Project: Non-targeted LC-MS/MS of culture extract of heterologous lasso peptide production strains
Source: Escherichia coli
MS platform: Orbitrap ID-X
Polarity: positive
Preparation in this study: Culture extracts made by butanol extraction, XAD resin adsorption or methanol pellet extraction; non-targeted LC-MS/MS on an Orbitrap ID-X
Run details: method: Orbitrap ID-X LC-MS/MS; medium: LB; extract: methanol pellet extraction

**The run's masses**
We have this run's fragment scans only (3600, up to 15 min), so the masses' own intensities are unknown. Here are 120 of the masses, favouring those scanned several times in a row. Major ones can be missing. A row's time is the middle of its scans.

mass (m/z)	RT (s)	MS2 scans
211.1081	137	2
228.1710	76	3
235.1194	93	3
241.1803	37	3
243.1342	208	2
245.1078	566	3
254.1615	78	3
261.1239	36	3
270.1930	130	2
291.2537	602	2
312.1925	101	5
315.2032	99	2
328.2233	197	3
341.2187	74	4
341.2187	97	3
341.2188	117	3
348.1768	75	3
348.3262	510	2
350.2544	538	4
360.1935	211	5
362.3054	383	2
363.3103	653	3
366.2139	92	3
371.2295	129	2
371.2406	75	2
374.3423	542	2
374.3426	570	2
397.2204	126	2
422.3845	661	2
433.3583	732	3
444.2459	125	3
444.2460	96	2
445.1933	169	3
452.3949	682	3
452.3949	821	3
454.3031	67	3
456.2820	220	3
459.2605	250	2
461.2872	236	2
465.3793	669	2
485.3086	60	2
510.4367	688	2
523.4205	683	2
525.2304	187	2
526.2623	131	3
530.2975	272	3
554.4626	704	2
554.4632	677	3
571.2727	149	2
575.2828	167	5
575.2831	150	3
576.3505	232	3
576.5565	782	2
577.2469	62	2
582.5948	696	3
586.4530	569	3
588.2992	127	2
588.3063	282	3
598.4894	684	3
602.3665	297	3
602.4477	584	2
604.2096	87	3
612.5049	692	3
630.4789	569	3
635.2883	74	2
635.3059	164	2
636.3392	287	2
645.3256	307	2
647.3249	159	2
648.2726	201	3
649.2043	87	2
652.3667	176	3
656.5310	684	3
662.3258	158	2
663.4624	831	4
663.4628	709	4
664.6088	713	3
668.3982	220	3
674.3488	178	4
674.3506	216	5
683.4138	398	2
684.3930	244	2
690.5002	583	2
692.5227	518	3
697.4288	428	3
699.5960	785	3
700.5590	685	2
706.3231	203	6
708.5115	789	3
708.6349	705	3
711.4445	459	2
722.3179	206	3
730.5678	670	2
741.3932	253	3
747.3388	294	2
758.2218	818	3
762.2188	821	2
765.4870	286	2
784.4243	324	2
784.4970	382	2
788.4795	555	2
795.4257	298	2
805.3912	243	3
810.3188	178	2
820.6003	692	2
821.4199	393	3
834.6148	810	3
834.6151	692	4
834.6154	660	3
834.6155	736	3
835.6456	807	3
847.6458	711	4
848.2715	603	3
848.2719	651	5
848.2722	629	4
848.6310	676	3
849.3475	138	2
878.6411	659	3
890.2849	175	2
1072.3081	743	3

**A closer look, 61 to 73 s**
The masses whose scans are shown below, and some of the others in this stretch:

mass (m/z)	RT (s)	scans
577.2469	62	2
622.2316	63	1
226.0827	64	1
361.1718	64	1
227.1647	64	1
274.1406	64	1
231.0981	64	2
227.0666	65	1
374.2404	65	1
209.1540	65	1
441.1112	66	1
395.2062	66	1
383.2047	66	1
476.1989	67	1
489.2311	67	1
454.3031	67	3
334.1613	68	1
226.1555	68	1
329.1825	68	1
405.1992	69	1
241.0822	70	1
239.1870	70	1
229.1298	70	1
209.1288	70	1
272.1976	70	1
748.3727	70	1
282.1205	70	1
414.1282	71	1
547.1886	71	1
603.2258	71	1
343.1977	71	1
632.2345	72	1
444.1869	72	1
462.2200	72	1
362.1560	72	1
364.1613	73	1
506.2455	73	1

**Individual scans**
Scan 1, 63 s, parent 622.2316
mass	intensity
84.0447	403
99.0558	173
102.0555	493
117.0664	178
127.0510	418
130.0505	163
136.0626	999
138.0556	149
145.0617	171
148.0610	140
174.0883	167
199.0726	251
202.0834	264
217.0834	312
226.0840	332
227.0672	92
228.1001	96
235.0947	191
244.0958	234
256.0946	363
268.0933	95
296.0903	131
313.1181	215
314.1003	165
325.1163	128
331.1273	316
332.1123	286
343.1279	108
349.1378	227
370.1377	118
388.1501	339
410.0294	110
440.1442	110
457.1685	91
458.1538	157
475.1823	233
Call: C22H36N7O14+; most likely C22H35N7O14 as [M+H]+. No structure assigned. Confidence 0.96. Class: Polypeptides.
Assigned peaks:
388.1501 = C19H22N3O6+
370.1377 = C16H22N2O8+•
332.1123 = C17H18NO6+
314.1003 = C13H12N7O3+
256.0946 = C11H10N7O+
228.1001 = C10H10N7+
226.0840 = C10H8N7+
217.0834 = C9H9N6O+
202.0834 = C8H8N7+
199.0726 = C9H7N6+
145.0617 = C5H9N2O3+
138.0556 = C7H8NO2+
136.0626 = C5H6N5+
130.0505 = C5H8NO3+
127.0510 = C5H7N2O2+
117.0664 = C4H9N2O2+
102.0555 = C4H8NO2+
99.0558 = C4H7N2O+
84.0447 = C4H6NO+

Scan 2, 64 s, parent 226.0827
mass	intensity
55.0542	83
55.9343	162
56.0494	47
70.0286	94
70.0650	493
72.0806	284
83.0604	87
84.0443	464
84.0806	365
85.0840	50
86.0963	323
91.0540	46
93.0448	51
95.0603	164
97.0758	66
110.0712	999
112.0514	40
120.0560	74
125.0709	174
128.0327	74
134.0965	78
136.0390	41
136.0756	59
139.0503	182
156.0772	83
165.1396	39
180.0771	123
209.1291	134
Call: Composition C9H12N3O4+; not identified further. Confidence 0.90. Class: Carboxylic acids and derivatives.
Assigned peaks:
180.0771 = C8H10N3O2+ loss of CH2O2
156.0772 = C6H10N3O2+ loss of C3H2O2
139.0503 = C6H7N2O2+ loss of C3H5NO2
136.0756 = C8H10NO+ loss of CH2N2O3
136.0390 = C7H6NO2+ loss of C2H6N2O2
125.0709 = C6H9N2O+
120.0560 = C6H6N3+
112.0514 = C4H6N3O+
110.0712 = C5H8N3+
97.0758 = C5H9N2+
95.0603 = C5H7N2+
93.0448 = C5H5N2+
91.0540 = C7H7+
84.0806 = C5H10N+
84.0443 = C4H6NO+
83.0604 = C4H7N2+
70.0650 = C4H8N+
70.0286 = C3H4NO+
56.0494 = C3H6N+
55.0542 = C4H7+

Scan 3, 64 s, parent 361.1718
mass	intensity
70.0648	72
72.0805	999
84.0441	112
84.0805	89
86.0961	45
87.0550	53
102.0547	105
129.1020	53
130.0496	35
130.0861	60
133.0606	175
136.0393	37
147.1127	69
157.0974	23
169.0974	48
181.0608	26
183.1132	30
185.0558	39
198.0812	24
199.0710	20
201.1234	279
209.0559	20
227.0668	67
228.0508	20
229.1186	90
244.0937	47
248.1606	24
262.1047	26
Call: Tentatively Val-Glu-Asn, CC(C)C(N)C(=O)NC(CCC(=O)O)C(=O)NC(CC(N)=O)C(=O)O or a related isomer (C14H24N4O7, [M+H]+). Confidence 0.52.
Possible structures for C14H24N4O7 [M+H]+ (probability):
Val-Glu-Asn, CC(C)C(N)C(=O)NC(CCC(=O)O)C(=O)NC(CC(N)=O)C(=O)O: 15%
none of these: 85%
Assigned peaks:
244.0937 = C9H14N3O5+
229.1186 = C10H17N2O4+
227.0668 = C9H11N2O5+
201.1234 = C9H17N2O3+
169.0974 = C8H13N2O2+
147.1127 = C6H15N2O2+
133.0606 = C4H9N2O3+
130.0861 = C6H12NO2+
129.1020 = C6H13N2O+
102.0547 = C4H8NO2+
87.0550 = C3H7N2O+
86.0961 = C5H12N+
84.0805 = C5H10N+
84.0441 = C4H6NO+
72.0805 = C4H10N+
70.0648 = C4H8N+

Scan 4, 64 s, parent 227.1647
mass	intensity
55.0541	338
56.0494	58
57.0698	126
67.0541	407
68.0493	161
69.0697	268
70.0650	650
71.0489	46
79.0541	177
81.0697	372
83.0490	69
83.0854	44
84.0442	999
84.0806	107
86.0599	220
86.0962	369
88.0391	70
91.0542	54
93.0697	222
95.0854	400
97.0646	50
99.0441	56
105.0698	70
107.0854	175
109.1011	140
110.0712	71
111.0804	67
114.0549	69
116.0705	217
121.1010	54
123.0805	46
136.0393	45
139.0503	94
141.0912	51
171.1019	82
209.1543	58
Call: Fragments with one fitting formula: 171.1019 C9H15O3+, 141.0912 C8H13O2+, 121.1010 C9H13+, 111.0804 C7H11O+, 109.1011 C8H13+, 107.0854 C8H11+, 99.0441 C5H7O2+, 97.0646 C6H9O+, 95.0854 C7H11+, 93.0697 C7H9+, 83.0490 C5H7O+, 81.0697 C6H9+, 79.0541 C6H7+, 69.0697 C5H9+, 67.0541 C5H7+, 57.0698 C4H9+, 55.0541 C4H7+.

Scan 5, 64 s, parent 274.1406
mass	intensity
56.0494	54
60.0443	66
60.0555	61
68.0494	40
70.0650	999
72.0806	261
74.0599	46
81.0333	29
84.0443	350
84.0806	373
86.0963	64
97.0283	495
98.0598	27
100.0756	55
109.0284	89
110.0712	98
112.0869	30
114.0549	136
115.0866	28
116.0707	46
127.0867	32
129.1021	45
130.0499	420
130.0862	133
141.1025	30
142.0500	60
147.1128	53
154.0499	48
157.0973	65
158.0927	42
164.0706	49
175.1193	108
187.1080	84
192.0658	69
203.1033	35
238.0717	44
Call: C11H20N3O5+; most likely C11H19N3O5 as [M+H]+. No structure assigned. Confidence 0.98. Class: Polypeptides.
Assigned peaks:
192.0658 = C10H10NO3+
187.1080 = C8H15N2O3+ loss of C3H5NO2
164.0706 = C9H10NO2+
158.0927 = C6H12N3O2+
157.0973 = C7H13N2O2+
154.0499 = C7H8NO3+
147.1128 = C6H15N2O2+
142.0500 = C6H8NO3+
130.0862 = C6H12NO2+
130.0499 = C5H8NO3+
129.1021 = C6H13N2O+
116.0707 = C5H10NO2+
114.0549 = C5H8NO2+
110.0712 = C5H8N3+
109.0284 = C6H5O2+
100.0756 = C5H10NO+
97.0283 = C5H5O2+
86.0963 = C5H12N+
84.0806 = C5H10N+
84.0443 = C4H6NO+
74.0599 = C3H8NO+
72.0806 = C4H10N+
70.0650 = C4H8N+
60.0443 = C2H6NO+
56.0494 = C3H6N+

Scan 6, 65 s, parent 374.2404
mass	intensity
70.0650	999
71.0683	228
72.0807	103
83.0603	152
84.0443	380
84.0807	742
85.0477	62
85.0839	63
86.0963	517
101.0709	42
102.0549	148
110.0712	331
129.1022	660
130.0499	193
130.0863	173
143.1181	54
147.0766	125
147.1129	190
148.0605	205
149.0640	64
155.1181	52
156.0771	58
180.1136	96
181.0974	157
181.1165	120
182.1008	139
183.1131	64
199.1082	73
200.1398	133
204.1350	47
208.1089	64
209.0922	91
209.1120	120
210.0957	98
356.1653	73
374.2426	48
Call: C16H32N5O5+; most likely C16H31N5O5 as [M+H]+. No structure assigned. Confidence 0.94. Class: Polypeptides.
Assigned peaks:
374.2426 = C16H32N5O5+ precursor
204.1350 = C8H18N3O3+
200.1398 = C9H18N3O2+
199.1082 = C9H15N2O3+
183.1131 = C9H15N2O2+
181.0974 = C9H13N2O2+
180.1136 = C9H14N3O+
156.0771 = C6H10N3O2+
155.1181 = C8H15N2O+
148.0605 = C5H10NO4+
147.1129 = C6H15N2O2+
147.0766 = C5H11N2O3+
143.1181 = C7H15N2O+
130.0863 = C6H12NO2+
130.0499 = C5H8NO3+
129.1022 = C6H13N2O+
110.0712 = C5H8N3+
102.0549 = C4H8NO2+
101.0709 = C4H9N2O+
86.0963 = C5H12N+
84.0807 = C5H10N+
84.0443 = C4H6NO+
83.0603 = C4H7N2+
72.0807 = C4H10N+
70.0650 = C4H8N+

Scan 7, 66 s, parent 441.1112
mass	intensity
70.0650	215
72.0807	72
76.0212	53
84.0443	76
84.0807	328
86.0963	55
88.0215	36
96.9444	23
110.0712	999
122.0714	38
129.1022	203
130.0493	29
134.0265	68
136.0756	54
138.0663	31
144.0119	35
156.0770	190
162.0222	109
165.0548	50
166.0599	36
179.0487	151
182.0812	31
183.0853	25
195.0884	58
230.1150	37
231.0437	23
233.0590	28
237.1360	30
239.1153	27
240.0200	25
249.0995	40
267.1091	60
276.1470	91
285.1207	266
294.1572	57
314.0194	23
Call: Fragments with one fitting formula: 136.0756 C8H10NO+, 129.1022 C6H13N2O+, 110.0712 C5H8N3+, 86.0963 C5H12N+, 84.0807 C5H10N+, 84.0443 C4H6NO+, 72.0807 C4H10N+, 70.0650 C4H8N+. Possible markers: 110.0712 (histidine immonium), 84.0807 (lysine or pipecolate immonium), 70.0650 (proline immonium).

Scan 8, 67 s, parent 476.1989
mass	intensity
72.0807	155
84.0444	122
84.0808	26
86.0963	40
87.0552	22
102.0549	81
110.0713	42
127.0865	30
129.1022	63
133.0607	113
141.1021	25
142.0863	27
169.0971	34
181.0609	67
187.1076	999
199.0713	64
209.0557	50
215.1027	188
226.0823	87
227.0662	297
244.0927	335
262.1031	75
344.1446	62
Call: C18H30N5O10+; most likely C18H29N5O10 as [M+H]+. No structure assigned. Confidence 0.98. Class: Polypeptides.
Possible structures for C18H29N5O10 [M+H]+ (probability):
CC(C)C(NC(=O)C(N)CC(=O)O)C(=O)NC(CCC(=O)O)C(=O)NC(CC(N)=O)C(=O)O (in silico): 20%
none of these: 80%
Assigned peaks:
344.1446 = C14H22N3O7+
262.1031 = C9H16N3O6+
244.0927 = C9H14N3O5+
227.0662 = C9H11N2O5+
226.0823 = C9H12N3O4+
215.1027 = C9H15N2O4+
209.0557 = C9H9N2O4+
199.0713 = C8H11N2O4+
187.1076 = C8H15N2O3+
181.0609 = C8H9N2O3+
133.0607 = C4H9N2O3+
129.1022 = C6H13N2O+
110.0713 = C5H8N3+
102.0549 = C4H8NO2+
84.0444 = C4H6NO+
72.0807 = C4H10N+

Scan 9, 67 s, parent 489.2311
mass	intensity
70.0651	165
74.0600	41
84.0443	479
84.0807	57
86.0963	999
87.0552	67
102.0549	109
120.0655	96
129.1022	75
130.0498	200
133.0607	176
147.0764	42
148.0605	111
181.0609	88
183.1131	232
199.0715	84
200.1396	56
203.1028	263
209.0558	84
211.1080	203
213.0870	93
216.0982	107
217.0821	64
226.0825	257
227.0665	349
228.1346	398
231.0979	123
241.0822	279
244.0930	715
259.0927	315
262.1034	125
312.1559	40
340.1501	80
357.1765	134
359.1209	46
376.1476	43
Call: C19H33N6O9+; most likely C19H32N6O9 as [M+H]+. No structure assigned. Confidence 0.96. Class: Polypeptides.
Possible structures for C19H32N6O9 [M+H]+ (probability):
CC(C)CC(N)C(=O)NC(CC(N)=O)C(=O)NC(CCC(=O)O)C(=O)NC(CC(N)=O)C(=O)O (in silico): 10%
CCC(C)C(N)C(=O)NC(CC(N)=O)C(=O)NC(CCC(=O)O)C(=O)NC(CC(N)=O)C(=O)O (in silico): 4%
none of these: 86%
Assigned peaks:
357.1765 = C15H25N4O6+
340.1501 = C15H22N3O6+
312.1559 = C14H22N3O5+
262.1034 = C9H16N3O6+
244.0930 = C9H14N3O5+
228.1346 = C10H18N3O3+
226.0825 = C9H12N3O4+
217.0821 = C8H13N2O5+
216.0982 = C8H14N3O4+
213.0870 = C9H13N2O4+
211.1080 = C10H15N2O3+
209.0558 = C9H9N2O4+
203.1028 = C8H15N2O4+
200.1396 = C9H18N3O2+
199.0715 = C8H11N2O4+
183.1131 = C9H15N2O2+
181.0609 = C8H9N2O3+
148.0605 = C5H10NO4+
147.0764 = C5H11N2O3+
133.0607 = C4H9N2O3+
130.0498 = C5H8NO3+
129.1022 = C6H13N2O+
120.0655 = C4H10NO3+
102.0549 = C4H8NO2+
87.0552 = C3H7N2O+
86.0963 = C5H12N+
84.0807 = C5H10N+
84.0443 = C4H6NO+
74.0600 = C3H8NO+
70.0651 = C4H8N+

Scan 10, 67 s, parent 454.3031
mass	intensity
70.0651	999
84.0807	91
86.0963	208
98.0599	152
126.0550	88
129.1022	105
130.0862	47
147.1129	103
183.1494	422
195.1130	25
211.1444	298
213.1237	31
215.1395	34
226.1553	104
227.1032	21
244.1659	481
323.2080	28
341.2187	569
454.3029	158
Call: C22H40N5O5+; most likely C22H39N5O5 as [M+H]+. No structure assigned. Confidence 0.99.
Possible structures for C22H39N5O5 [M+H]+ (probability):
CCC(C)C(N)C(=O)N1CCCC1C(=O)N1CCCC1C(=O)NC(CCCCN)C(=O)O (in silico): 20%
none of these: 80%
Assigned peaks:
454.3029 = C22H40N5O5+ precursor
341.2187 = C16H29N4O4+
244.1659 = C11H22N3O3+
226.1553 = C11H20N3O2+
211.1444 = C11H19N2O2+
183.1494 = C10H19N2O+
147.1129 = C6H15N2O2+
130.0862 = C6H12NO2+
129.1022 = C6H13N2O+
126.0550 = C6H8NO2+
98.0599 = C5H8NO+
86.0963 = C5H12N+
84.0807 = C5H10N+
70.0651 = C4H8N+

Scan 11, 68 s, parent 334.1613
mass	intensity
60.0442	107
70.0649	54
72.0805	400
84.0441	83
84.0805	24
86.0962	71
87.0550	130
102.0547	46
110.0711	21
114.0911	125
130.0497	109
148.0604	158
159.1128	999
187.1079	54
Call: Tentatively Ser-Val-Glu, CC(C)C(NC(=O)C(N)CO)C(=O)NC(CCC(=O)O)C(=O)O or a related isomer (C13H23N3O7, [M+H]+). Confidence 0.58. Class: Polypeptides.
Assigned peaks:
187.1079 = C8H15N2O3+
159.1128 = C7H15N2O2+
148.0604 = C5H10NO4+
130.0497 = C5H8NO3+
114.0911 = C6H12NO+
102.0547 = C4H8NO2+
87.0550 = C3H7N2O+
86.0962 = C5H12N+
84.0441 = C4H6NO+
72.0805 = C4H10N+
70.0649 = C4H8N+
60.0442 = C2H6NO+

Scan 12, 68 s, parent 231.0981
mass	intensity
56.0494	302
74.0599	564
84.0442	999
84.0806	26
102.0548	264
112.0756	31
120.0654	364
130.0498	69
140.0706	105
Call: Composition C9H15N2O5+; not identified further. Confidence 1.00. Class: Carboxylic acids and derivatives.
Assigned peaks:
140.0706 = C7H10NO2+ loss of C2H5NO3
130.0498 = C5H8NO3+
120.0654 = C4H10NO3+
102.0548 = C4H8NO2+
84.0442 = C4H6NO+
74.0599 = C3H8NO+
56.0494 = C3H6N+

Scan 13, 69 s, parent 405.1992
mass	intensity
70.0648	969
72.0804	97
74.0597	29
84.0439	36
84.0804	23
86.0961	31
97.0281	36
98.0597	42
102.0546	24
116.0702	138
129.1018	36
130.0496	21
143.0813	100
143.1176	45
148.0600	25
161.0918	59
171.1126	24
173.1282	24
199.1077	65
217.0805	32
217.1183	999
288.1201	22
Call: C16H29N4O8+; most likely C16H28N4O8 as [M+H]+. No structure assigned. Confidence 0.99. Class: Polypeptides.
Possible structures for C16H28N4O8 [M+H]+ (probability):
CC(O)C(NC(=O)C1CCCN1C(=O)C(NC(=O)C(N)CO)C(C)O)C(=O)O (in silico): 18%
none of these: 82%
Assigned peaks:
217.1183 = C9H17N2O4+
199.1077 = C9H15N2O3+
161.0918 = C6H13N2O3+
143.1176 = C7H15N2O+
143.0813 = C6H11N2O2+
116.0702 = C5H10NO2+
98.0597 = C5H8NO+
72.0804 = C4H10N+
70.0648 = C4H8N+

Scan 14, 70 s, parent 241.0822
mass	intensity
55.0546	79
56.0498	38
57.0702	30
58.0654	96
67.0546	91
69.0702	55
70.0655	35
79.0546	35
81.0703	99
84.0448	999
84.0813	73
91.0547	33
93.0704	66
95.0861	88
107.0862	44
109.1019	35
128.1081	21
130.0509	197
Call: Ion formula probably C10H13N2O5+. Another ion of the same compound would help confirm this. Confidence 0.71.
Assigned peaks:
107.0862 = C8H11+
95.0861 = C7H11+
93.0704 = C7H9+
84.0813 = C5H10N+
84.0448 = C4H6NO+
81.0703 = C6H9+
69.0702 = C5H9+
67.0546 = C5H7+
58.0654 = C3H8N+
55.0546 = C4H7+

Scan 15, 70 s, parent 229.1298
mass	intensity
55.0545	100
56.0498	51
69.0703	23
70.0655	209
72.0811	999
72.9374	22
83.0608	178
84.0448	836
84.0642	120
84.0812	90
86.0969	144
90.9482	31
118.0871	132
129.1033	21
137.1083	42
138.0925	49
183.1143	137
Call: C9H17N4O3+; most likely C9H16N4O3 as [M+H]+. No structure assigned. Confidence 0.81.
Possible structures for C9H16N4O3 [M+H]+ (probability):
CC(C)C(NC(=O)CCCN=[N+]=[N-])C(=O)O (in silico): 16%
none of these: 84%
Assigned peaks:
118.0871 = C5H12NO2+
86.0969 = C5H12N+
84.0812 = C5H10N+
84.0448 = C4H6NO+
83.0608 = C4H7N2+
72.0811 = C4H10N+
70.0655 = C4H8N+
56.0498 = C3H6N+
55.0545 = C4H7+

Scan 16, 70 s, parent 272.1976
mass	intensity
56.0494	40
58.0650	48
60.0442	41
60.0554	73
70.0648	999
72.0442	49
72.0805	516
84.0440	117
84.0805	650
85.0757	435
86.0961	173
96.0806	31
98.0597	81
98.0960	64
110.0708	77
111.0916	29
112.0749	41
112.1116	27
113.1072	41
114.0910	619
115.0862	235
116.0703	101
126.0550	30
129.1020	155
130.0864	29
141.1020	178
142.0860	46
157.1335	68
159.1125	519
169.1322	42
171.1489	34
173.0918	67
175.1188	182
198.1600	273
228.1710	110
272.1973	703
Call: Ion formula probably C13H26N3O3+. Another ion of the same compound would help confirm this. Confidence 0.66.
Assigned peaks:
272.1973 = C13H26N3O3+ precursor
228.1710 = C11H22N3O2+ loss of C2H4O
198.1600 = C10H20N3O+ loss of C3H6O2
173.0918 = C7H13N2O3+ loss of C6H13N
159.1125 = C7H15N2O2+
157.1335 = C8H17N2O+
142.0860 = C7H12NO2+
141.1020 = C7H13N2O+
129.1020 = C6H13N2O+
116.0703 = C5H10NO2+
115.0862 = C5H11N2O+
114.0910 = C6H12NO+
113.1072 = C6H13N2+
112.0749 = C6H10NO+
110.0708 = C5H8N3+
98.0960 = C6H12N+
98.0597 = C5H8NO+
86.0961 = C5H12N+
85.0757 = C4H9N2+
84.0805 = C5H10N+
84.0440 = C4H6NO+
72.0805 = C4H10N+
72.0442 = C3H6NO+
70.0648 = C4H8N+
60.0442 = C2H6NO+
58.0650 = C3H8N+

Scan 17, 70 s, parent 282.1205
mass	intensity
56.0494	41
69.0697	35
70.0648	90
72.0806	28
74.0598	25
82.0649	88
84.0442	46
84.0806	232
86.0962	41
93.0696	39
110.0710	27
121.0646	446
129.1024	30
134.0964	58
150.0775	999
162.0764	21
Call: Composition C11H16N5O4+; not identified further. Confidence 1.00.
Assigned peaks:
150.0775 = C6H8N5+
134.0964 = C9H12N+
121.0646 = C8H9O+
86.0962 = C5H12N+
84.0806 = C5H10N+
84.0442 = C4H6NO+
82.0649 = C5H8N+
70.0648 = C4H8N+
56.0494 = C3H6N+

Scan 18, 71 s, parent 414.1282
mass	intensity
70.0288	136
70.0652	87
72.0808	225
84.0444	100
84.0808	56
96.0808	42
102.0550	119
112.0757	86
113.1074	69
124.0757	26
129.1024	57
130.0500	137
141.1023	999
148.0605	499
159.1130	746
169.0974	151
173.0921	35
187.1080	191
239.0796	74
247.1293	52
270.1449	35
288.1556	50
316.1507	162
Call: C13H25N3O10P+; most likely C13H24N3O10P as [M+H]+. No structure assigned. Confidence 0.99.
Possible structures for C13H24N3O10P [M+H]+ (probability):
CC(C)C(NC(=O)C(N)COP(=O)(O)O)C(=O)NC(CCC(=O)O)C(=O)O (in silico): 21%
none of these: 79%
Assigned peaks:
316.1507 = C13H22N3O6+ loss of H3PO4
288.1556 = C12H22N3O5+
247.1293 = C10H19N2O5+
239.0796 = C7H16N2O5P+
187.1080 = C8H15N2O3+
169.0974 = C8H13N2O2+
159.1130 = C7H15N2O2+
148.0605 = C5H10NO4+
141.1023 = C7H13N2O+
130.0500 = C5H8NO3+
129.1024 = C6H13N2O+
113.1074 = C6H13N2+
112.0757 = C6H10NO+
102.0550 = C4H8NO2+
96.0808 = C6H10N+
84.0808 = C5H10N+
84.0444 = C4H6NO+
72.0808 = C4H10N+
70.0652 = C4H8N+
70.0288 = C3H4NO+

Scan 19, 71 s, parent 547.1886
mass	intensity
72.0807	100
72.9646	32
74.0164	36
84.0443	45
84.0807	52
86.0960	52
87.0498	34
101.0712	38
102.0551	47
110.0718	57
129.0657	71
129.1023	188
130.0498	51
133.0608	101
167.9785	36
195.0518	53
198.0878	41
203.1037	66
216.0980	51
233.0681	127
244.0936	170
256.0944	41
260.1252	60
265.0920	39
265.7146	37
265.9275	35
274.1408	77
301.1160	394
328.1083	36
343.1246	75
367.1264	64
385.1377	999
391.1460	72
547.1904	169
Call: Fragments with one fitting formula: 130.0498 C5H8NO3+, 129.1023 C6H13N2O+, 129.0657 C5H9N2O2+, 86.0960 C5H12N+, 84.0807 C5H10N+, 72.0807 C4H10N+.

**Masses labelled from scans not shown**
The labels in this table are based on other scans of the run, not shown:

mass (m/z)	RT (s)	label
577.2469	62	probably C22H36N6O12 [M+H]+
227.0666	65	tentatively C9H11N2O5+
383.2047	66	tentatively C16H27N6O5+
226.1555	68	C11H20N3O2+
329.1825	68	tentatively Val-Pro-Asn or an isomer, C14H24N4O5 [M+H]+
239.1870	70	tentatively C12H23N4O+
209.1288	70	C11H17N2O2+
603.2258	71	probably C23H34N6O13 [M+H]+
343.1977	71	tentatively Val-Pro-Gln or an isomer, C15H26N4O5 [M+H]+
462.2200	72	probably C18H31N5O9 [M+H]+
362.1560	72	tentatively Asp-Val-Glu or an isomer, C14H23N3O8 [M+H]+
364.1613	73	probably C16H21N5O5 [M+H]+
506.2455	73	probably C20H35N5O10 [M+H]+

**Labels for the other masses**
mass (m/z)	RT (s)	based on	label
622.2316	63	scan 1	probably C22H35N7O14 [M+H]+
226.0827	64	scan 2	C9H12N3O4+
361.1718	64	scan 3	tentatively Val-Glu-Asn or an isomer, C14H24N4O7 [M+H]+
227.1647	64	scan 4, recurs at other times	no label (perhaps background, or a peak's tail)
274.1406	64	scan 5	probably C11H19N3O5 [M+H]+
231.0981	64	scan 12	C9H15N2O5+
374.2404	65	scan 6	probably C16H31N5O5 [M+H]+
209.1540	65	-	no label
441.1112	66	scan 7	no label
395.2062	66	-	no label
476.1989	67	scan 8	probably C18H29N5O10 [M+H]+
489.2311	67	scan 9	probably C19H32N6O9 [M+H]+
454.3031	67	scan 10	probably C22H39N5O5 [M+H]+
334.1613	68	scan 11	tentatively Ser-Val-Glu or an isomer, C13H23N3O7 [M+H]+
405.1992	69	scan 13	probably C16H28N4O8 [M+H]+
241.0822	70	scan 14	tentatively C10H13N2O5+
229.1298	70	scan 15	probably C9H16N4O3 [M+H]+
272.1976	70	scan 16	tentatively C13H26N3O3+
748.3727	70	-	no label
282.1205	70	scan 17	C11H16N5O4+
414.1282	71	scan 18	probably C13H24N3O10P [M+H]+
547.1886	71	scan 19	no label
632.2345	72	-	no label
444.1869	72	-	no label